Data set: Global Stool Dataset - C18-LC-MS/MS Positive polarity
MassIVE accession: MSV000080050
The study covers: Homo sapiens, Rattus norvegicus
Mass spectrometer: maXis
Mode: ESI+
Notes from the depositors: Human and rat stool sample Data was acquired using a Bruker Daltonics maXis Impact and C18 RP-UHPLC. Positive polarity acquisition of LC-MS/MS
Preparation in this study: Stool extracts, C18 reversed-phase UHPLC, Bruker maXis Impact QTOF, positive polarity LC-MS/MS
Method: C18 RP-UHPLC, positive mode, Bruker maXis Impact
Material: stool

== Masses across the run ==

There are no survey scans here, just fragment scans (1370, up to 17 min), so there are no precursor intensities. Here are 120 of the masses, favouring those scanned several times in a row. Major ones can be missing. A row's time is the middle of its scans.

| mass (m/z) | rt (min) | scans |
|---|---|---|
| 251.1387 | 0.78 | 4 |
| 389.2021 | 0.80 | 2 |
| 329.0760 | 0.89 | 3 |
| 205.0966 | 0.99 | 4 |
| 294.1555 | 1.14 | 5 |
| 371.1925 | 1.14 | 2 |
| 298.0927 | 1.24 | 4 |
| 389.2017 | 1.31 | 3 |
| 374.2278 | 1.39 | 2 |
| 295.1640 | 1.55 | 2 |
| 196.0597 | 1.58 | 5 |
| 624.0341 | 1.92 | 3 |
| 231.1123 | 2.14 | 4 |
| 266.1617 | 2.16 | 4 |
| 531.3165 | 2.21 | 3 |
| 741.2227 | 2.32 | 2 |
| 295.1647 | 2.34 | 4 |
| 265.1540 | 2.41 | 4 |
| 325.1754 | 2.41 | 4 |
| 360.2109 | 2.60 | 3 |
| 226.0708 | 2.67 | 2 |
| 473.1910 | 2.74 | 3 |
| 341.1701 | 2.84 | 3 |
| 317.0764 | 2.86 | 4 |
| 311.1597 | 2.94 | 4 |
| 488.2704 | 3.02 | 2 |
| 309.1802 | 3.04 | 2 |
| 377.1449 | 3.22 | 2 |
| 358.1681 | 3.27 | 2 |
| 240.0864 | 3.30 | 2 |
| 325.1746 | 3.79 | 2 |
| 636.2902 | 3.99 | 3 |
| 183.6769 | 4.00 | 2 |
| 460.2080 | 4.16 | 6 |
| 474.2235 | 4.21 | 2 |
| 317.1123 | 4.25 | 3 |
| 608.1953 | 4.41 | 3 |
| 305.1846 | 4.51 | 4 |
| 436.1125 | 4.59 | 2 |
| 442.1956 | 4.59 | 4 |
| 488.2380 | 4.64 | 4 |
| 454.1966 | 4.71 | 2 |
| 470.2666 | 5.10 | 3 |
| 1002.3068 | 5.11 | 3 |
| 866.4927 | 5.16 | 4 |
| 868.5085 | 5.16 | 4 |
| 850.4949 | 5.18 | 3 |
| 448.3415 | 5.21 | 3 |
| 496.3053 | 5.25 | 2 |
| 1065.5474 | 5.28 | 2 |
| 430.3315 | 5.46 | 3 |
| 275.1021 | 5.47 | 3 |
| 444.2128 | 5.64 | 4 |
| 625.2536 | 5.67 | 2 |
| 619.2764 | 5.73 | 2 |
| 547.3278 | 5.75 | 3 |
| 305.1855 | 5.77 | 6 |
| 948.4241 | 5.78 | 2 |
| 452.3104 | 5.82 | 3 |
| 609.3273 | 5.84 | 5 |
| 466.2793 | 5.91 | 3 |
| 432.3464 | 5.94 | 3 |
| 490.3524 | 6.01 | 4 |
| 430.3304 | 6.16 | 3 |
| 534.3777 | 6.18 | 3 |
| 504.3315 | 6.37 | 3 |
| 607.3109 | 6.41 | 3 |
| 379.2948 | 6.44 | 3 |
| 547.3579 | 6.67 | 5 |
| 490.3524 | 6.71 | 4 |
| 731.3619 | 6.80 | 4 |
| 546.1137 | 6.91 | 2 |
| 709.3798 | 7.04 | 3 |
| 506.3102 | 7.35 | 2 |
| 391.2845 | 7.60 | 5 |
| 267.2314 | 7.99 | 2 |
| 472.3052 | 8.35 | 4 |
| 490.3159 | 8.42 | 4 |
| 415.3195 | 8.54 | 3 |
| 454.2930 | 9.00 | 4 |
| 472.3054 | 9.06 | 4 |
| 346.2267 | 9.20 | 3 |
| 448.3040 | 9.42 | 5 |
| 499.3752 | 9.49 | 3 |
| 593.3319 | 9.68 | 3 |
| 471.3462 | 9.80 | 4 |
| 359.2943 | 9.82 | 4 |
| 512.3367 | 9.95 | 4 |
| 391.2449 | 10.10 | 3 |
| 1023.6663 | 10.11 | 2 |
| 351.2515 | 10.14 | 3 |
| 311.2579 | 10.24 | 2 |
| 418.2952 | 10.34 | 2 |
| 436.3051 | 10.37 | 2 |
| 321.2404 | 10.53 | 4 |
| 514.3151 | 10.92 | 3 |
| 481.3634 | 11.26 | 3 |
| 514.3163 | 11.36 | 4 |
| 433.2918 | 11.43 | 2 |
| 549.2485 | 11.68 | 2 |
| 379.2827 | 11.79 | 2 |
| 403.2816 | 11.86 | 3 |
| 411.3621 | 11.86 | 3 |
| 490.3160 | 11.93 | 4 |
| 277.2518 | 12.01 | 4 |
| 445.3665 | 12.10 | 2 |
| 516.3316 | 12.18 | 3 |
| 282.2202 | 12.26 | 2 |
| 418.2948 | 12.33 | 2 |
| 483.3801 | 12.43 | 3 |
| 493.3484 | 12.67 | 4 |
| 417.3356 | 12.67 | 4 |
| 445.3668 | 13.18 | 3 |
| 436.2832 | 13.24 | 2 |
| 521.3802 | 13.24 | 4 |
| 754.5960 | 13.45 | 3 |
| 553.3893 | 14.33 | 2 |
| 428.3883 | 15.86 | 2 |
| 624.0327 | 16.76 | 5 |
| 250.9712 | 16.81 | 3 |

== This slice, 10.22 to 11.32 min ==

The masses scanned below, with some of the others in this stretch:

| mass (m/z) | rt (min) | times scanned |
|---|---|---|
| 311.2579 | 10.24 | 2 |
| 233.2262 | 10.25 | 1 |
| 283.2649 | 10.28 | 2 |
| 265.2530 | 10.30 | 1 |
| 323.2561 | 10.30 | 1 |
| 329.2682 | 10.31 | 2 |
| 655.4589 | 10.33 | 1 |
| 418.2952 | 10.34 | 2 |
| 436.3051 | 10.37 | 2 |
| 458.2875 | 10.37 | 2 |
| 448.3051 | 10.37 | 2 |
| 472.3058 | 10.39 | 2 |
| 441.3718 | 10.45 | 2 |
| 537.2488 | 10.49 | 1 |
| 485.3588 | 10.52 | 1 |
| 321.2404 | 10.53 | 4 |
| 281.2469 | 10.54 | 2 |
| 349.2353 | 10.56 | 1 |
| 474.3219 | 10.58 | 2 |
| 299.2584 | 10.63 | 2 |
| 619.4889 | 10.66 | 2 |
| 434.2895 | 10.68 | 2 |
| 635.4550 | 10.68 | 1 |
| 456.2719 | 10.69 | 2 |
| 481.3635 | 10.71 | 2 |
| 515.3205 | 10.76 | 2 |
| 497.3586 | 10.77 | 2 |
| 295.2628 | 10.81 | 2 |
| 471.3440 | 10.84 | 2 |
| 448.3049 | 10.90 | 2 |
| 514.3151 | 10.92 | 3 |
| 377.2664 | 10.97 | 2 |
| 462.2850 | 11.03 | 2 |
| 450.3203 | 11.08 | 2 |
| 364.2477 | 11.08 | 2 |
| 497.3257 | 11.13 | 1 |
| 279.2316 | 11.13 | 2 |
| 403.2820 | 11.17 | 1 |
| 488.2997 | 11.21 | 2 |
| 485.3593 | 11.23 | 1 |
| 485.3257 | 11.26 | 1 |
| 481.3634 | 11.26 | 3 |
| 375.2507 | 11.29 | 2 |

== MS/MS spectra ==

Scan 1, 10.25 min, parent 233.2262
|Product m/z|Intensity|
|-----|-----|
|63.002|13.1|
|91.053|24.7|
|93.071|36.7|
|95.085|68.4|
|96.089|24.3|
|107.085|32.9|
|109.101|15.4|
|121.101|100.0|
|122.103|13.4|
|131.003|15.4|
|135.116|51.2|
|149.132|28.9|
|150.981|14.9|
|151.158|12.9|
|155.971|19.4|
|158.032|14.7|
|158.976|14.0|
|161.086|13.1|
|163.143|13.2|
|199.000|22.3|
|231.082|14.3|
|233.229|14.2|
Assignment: Fragments: 121.101 C9H13+, 95.085 C7H11+. The ion is C17H29+. Some main peaks are unassigned, so the spectrum may be mixed.

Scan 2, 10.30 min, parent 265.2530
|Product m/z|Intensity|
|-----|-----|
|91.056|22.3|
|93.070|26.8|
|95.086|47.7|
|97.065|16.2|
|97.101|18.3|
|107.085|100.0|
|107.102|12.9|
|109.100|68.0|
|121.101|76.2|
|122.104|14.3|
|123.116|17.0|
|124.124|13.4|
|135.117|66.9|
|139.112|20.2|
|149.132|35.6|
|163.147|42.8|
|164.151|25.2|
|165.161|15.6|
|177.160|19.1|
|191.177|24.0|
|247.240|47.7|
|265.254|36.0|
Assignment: Fragments: 121.101 C9H13+, 109.100 C8H13+, 107.085 C8H11+. Ion formula probably C18H33O+. Confidence 0.80.

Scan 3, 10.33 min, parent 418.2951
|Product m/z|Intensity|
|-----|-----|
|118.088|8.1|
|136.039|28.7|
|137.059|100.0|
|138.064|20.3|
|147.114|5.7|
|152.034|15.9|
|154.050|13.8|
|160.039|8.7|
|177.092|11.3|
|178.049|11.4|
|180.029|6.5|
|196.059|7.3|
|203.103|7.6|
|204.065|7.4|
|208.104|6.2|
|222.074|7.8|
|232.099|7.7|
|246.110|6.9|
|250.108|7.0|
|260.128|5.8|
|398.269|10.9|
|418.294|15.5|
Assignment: Assigned ions: 137.059 C8H9O2+, 136.039 C7H6NO2+. Ion formula probably C25H40NO4+. Confidence 0.81.

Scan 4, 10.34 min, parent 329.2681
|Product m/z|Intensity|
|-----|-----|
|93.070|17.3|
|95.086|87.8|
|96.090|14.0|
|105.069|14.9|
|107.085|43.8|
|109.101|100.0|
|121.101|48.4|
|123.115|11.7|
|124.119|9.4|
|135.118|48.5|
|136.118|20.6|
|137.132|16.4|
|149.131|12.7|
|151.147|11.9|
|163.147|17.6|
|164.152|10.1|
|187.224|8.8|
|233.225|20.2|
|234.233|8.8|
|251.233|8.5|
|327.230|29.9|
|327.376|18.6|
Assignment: Fragments: 109.101 C8H13+, 95.086 C7H11+. [M+H]+ of C19H36O4; a weak lead is 1,2-dihydroxyheptadec-16-en-4-yl acetate, C=CCCCCCCCCCCCC(CC(O)CO)OC(C)=O or something close to it. Confidence 0.67. Likely class: Fatty Acyls.

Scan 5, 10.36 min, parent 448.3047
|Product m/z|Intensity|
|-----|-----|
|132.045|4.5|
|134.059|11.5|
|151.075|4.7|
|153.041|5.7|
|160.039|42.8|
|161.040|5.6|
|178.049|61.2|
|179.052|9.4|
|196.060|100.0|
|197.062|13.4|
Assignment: Peaks explained: 196.060 C9H10NO4+, 178.049 C9H8NO3+, 160.039 C9H6NO2+, 134.059 C8H8NO+. The ion is C26H42NO5+. Confidence 0.98.

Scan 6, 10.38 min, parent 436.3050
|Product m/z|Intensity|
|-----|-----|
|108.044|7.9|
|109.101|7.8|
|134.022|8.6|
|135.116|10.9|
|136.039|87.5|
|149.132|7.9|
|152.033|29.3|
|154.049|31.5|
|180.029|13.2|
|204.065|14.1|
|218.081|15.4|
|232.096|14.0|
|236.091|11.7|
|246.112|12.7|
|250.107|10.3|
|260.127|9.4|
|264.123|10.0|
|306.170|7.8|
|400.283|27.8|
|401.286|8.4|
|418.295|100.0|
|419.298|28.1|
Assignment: The ion is C25H42NO5+. Confidence 1.00. Likely class: Benzene and substituted derivatives.

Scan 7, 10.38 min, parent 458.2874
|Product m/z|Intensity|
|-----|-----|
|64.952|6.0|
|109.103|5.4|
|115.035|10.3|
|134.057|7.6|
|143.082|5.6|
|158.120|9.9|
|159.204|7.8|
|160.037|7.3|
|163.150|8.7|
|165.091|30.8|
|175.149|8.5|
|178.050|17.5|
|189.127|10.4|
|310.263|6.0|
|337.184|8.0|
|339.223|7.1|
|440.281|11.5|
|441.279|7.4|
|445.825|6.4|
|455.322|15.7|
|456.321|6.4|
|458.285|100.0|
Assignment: The ion is C25H41NNaO5+. This ion alone may not settle the call.

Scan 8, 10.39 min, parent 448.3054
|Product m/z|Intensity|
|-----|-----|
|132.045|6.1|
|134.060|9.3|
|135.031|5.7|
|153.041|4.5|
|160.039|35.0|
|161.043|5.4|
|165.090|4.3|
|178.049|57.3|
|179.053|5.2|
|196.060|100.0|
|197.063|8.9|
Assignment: Fragment formulas: 196.060 C9H10NO4+, 178.049 C9H8NO3+, 160.039 C9H6NO2+, 134.060 C8H8NO+. The ion is C26H42NO5+. Confidence 0.98.

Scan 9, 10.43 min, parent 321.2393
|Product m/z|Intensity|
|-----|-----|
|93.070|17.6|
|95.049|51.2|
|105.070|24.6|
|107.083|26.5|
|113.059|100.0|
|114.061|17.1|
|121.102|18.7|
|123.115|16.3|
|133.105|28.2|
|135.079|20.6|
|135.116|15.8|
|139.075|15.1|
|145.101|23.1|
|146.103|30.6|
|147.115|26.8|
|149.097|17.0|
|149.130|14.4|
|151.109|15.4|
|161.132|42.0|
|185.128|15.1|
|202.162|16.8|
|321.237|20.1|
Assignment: Small ions: 113.059 C6H9O2+, 105.070 C8H9+, 95.049 C6H7O+, 93.070 C7H9+. Formula: undetermined. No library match.

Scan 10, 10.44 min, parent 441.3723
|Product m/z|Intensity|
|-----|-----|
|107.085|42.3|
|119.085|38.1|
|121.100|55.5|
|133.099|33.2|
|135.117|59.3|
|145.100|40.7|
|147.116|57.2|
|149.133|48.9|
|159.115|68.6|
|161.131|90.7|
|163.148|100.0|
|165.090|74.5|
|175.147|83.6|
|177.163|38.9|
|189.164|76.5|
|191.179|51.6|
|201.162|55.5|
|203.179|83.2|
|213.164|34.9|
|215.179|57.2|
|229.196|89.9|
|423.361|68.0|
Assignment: Fragments: 229.196 C17H25+, 163.148 C12H19+, 161.131 C12H17+. Level 3: C30H48O2 | [M+H]+ | Soyaspongenol C or isomer | CC1(C)C=CC2(C)CCC3(C)C(=CCC4C5(C)CCC(O)C(C)(CO)C5CCC43C)C2C1

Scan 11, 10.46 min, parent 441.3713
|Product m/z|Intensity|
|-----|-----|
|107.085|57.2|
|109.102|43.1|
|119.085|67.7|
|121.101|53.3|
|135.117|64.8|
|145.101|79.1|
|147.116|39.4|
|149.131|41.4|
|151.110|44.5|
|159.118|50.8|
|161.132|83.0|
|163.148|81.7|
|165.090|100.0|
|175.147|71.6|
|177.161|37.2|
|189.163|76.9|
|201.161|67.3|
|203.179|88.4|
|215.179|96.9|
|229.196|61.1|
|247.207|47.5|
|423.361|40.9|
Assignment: Fragment formulas: 215.179 C16H23+, 165.090 C10H13O2+. The ion is C30H49O2+. Confidence 1.00. Likely class: Prenol lipids.

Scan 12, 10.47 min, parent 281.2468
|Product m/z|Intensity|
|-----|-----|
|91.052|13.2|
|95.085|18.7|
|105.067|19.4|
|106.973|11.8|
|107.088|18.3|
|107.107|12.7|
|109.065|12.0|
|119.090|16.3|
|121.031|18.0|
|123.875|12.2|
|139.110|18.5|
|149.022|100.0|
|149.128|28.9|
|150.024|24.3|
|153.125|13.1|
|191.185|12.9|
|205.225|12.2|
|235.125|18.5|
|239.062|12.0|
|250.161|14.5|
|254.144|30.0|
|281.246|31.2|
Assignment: Assigned ions: 139.110 C9H15O+, 109.065 C7H9O+, 95.085 C7H11+. Ion formula probably C18H33O2+. Some main peaks are unassigned, so the spectrum may be mixed.

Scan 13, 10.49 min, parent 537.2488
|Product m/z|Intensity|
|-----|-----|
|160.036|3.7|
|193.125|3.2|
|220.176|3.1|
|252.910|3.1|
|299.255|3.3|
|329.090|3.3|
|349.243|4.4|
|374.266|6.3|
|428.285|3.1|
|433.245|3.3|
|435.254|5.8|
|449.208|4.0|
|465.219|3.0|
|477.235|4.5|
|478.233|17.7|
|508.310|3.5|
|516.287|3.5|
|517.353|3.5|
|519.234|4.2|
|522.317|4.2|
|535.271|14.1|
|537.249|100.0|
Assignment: The ion is C32H33N4O4+. This scan alone may not settle the call.

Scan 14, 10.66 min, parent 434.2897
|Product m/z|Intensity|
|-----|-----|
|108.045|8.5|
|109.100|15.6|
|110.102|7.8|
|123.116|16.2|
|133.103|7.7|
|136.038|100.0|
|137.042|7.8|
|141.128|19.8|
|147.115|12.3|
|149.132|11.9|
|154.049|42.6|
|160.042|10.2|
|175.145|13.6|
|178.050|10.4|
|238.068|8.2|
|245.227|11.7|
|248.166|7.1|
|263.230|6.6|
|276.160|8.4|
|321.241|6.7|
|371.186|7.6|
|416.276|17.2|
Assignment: Peaks explained: 154.049 C7H8NO3+, 141.128 C9H17O+, 136.038 C7H6NO2+. Ion C25H40NO5+, likely [M+H]+ of C25H39NO5; structure open. Confidence 0.94. Likely class: Benzene and substituted derivatives.

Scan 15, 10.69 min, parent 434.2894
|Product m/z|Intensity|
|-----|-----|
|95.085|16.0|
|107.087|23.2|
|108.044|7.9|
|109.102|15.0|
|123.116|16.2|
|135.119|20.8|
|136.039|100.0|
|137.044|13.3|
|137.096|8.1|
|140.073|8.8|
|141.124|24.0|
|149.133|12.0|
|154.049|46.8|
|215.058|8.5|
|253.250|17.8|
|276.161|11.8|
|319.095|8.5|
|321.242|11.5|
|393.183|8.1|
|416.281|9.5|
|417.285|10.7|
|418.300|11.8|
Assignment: Assigned product ions: 154.049 C7H8NO3+, 123.116 C9H15+. The ion is C25H40NO5+. Confidence 0.98.

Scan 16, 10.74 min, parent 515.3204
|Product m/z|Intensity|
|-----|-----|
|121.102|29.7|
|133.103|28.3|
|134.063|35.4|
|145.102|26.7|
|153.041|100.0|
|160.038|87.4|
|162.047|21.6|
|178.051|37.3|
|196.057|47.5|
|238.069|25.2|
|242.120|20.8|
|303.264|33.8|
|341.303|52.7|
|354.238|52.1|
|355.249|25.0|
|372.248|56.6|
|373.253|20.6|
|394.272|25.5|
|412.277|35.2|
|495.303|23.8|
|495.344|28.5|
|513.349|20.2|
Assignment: Small ions: 121.102 C9H13+. Formula: undetermined. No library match.

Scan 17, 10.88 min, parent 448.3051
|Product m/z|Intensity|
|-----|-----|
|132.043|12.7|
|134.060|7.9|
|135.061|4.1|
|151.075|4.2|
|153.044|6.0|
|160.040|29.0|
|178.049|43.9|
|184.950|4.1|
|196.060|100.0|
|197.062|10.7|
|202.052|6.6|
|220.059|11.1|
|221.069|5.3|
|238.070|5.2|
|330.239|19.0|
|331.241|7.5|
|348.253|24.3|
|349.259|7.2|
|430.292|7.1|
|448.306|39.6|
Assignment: Assigned ions: 348.253 C21H34NO3+, 220.059 C11H10NO4+, 196.060 C9H10NO4+, 178.049 C9H8NO3+. The ion is C26H42NO5+. Confidence 0.98.

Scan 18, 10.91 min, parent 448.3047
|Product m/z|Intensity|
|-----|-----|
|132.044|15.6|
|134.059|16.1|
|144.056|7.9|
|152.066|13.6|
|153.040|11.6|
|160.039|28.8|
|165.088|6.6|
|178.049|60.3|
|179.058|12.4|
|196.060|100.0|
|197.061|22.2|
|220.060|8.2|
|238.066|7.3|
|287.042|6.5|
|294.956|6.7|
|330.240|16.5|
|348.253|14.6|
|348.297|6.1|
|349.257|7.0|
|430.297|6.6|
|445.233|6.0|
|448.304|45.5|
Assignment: Assigned product ions: 196.060 C9H10NO4+, 178.049 C9H8NO3+. The ion is C26H42NO5+. Confidence 0.98.

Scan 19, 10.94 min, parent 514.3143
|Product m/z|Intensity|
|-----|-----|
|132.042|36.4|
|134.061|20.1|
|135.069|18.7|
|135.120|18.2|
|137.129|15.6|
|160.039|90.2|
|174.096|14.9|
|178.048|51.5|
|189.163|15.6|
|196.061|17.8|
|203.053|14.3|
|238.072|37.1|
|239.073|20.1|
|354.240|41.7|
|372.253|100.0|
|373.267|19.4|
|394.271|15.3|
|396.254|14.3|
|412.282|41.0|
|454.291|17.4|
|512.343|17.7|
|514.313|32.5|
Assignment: Losses from the precursor: C2H4O2 to 454.291. Formula: undetermined. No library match.

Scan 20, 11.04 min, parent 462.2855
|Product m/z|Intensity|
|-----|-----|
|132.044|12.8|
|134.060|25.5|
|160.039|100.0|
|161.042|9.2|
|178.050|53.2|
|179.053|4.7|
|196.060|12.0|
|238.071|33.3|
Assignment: Ranked ion formulas (unconfirmed): C23H44NO6S+, score 0.10. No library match.

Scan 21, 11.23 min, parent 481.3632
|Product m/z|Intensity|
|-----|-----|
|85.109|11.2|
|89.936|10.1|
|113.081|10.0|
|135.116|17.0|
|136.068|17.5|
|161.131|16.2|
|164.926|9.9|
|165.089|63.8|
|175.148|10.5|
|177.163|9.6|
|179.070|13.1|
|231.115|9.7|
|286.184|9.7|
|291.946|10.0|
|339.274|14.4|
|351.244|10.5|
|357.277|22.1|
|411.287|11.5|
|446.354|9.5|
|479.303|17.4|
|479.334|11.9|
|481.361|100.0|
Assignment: Small ions: 161.131 C12H17+, 135.116 C10H15+, 113.081 C4H9N4+. Formula: undetermined. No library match.

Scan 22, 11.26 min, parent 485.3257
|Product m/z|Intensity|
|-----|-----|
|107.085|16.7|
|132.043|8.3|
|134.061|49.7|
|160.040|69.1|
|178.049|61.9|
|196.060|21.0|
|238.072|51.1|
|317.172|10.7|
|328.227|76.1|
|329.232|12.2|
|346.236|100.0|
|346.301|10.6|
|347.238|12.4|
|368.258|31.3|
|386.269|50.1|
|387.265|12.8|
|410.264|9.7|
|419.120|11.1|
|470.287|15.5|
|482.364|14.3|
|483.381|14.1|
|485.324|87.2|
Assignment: Small ions: 107.085 C8H11+. Formula: undetermined. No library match.

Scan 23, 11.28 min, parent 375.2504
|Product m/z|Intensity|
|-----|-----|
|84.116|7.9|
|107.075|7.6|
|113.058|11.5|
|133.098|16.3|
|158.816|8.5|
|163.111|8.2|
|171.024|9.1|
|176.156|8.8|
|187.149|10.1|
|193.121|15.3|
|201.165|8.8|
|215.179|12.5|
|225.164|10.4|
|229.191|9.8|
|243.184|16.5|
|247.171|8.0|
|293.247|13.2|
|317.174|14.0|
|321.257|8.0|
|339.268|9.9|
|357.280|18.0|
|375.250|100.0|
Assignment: Losses from the precursor: C6H10O4 to 229.191. Ion formula probably C23H35O4+. This scan alone may not settle the call.

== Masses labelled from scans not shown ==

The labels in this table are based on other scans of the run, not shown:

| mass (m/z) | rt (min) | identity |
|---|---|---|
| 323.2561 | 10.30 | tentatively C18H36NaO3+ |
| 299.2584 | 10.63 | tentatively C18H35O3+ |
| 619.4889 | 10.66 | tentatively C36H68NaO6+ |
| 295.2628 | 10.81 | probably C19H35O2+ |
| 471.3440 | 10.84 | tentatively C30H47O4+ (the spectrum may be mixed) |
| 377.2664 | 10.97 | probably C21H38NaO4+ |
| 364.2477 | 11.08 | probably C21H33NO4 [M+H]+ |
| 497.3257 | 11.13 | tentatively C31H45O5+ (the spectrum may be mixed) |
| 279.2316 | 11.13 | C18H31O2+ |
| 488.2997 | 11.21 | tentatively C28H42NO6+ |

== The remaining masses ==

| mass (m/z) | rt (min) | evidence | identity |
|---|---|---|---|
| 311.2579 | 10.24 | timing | probably [M+H-H2O]+ of the molecule that gives 329.2682 (tentatively 1,2-dihydroxyheptadec-16-en-4-yl acetate or an isomer) |
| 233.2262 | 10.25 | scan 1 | probably C17H29+ (the spectrum may be mixed) |
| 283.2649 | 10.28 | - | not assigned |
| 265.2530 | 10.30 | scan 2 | tentatively C18H33O+ |
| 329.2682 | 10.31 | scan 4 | tentatively 1,2-dihydroxyheptadec-16-en-4-yl acetate or an isomer, C19H36O4 [M+H]+ |
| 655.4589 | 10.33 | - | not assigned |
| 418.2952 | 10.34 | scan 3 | tentatively C25H40NO4+ |
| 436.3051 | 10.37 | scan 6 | C25H42NO5+ |
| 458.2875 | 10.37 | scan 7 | probably C25H41NNaO5+ |
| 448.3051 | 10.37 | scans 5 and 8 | C26H42NO5+ |
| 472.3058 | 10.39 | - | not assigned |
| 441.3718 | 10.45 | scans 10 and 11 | tentatively Soyaspongenol C or an isomer, C30H48O2 [M+H]+ |
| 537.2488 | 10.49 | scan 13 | probably C32H33N4O4+ |
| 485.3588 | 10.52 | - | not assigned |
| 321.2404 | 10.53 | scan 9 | not assigned |
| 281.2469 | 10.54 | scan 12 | tentatively C18H33O2+ (the spectrum may be mixed) |
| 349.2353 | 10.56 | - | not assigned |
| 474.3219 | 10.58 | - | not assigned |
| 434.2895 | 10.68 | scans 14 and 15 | probably C25H39NO5 [M+H]+ |
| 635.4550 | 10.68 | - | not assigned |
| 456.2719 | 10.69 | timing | probably [M+Na]+ of the molecule that gives 434.2895 (C25H39NO5) |
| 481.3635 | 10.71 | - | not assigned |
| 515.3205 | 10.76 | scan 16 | not assigned |
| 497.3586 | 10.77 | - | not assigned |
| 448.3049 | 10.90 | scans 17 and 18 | C26H42NO5+ |
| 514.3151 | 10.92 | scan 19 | not assigned |
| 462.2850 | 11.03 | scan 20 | not assigned |
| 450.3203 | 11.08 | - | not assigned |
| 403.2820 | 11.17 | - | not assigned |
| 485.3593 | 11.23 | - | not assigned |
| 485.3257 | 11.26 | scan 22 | not assigned |
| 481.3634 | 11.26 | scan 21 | not assigned |
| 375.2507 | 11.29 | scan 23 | tentatively C23H35O4+ |

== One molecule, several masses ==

- At 10.31 min, 2 masses probably come from one molecule, tentatively 1,2-dihydroxyheptadec-16-en-4-yl acetate or an isomer (C19H36O4): 329.2682 [M+H]+ and 311.2579 [M+H-H2O]+.
- At 10.68 min, 2 masses probably come from one molecule, C25H39NO5: 434.2895 [M+H]+ and 456.2719 [M+Na]+.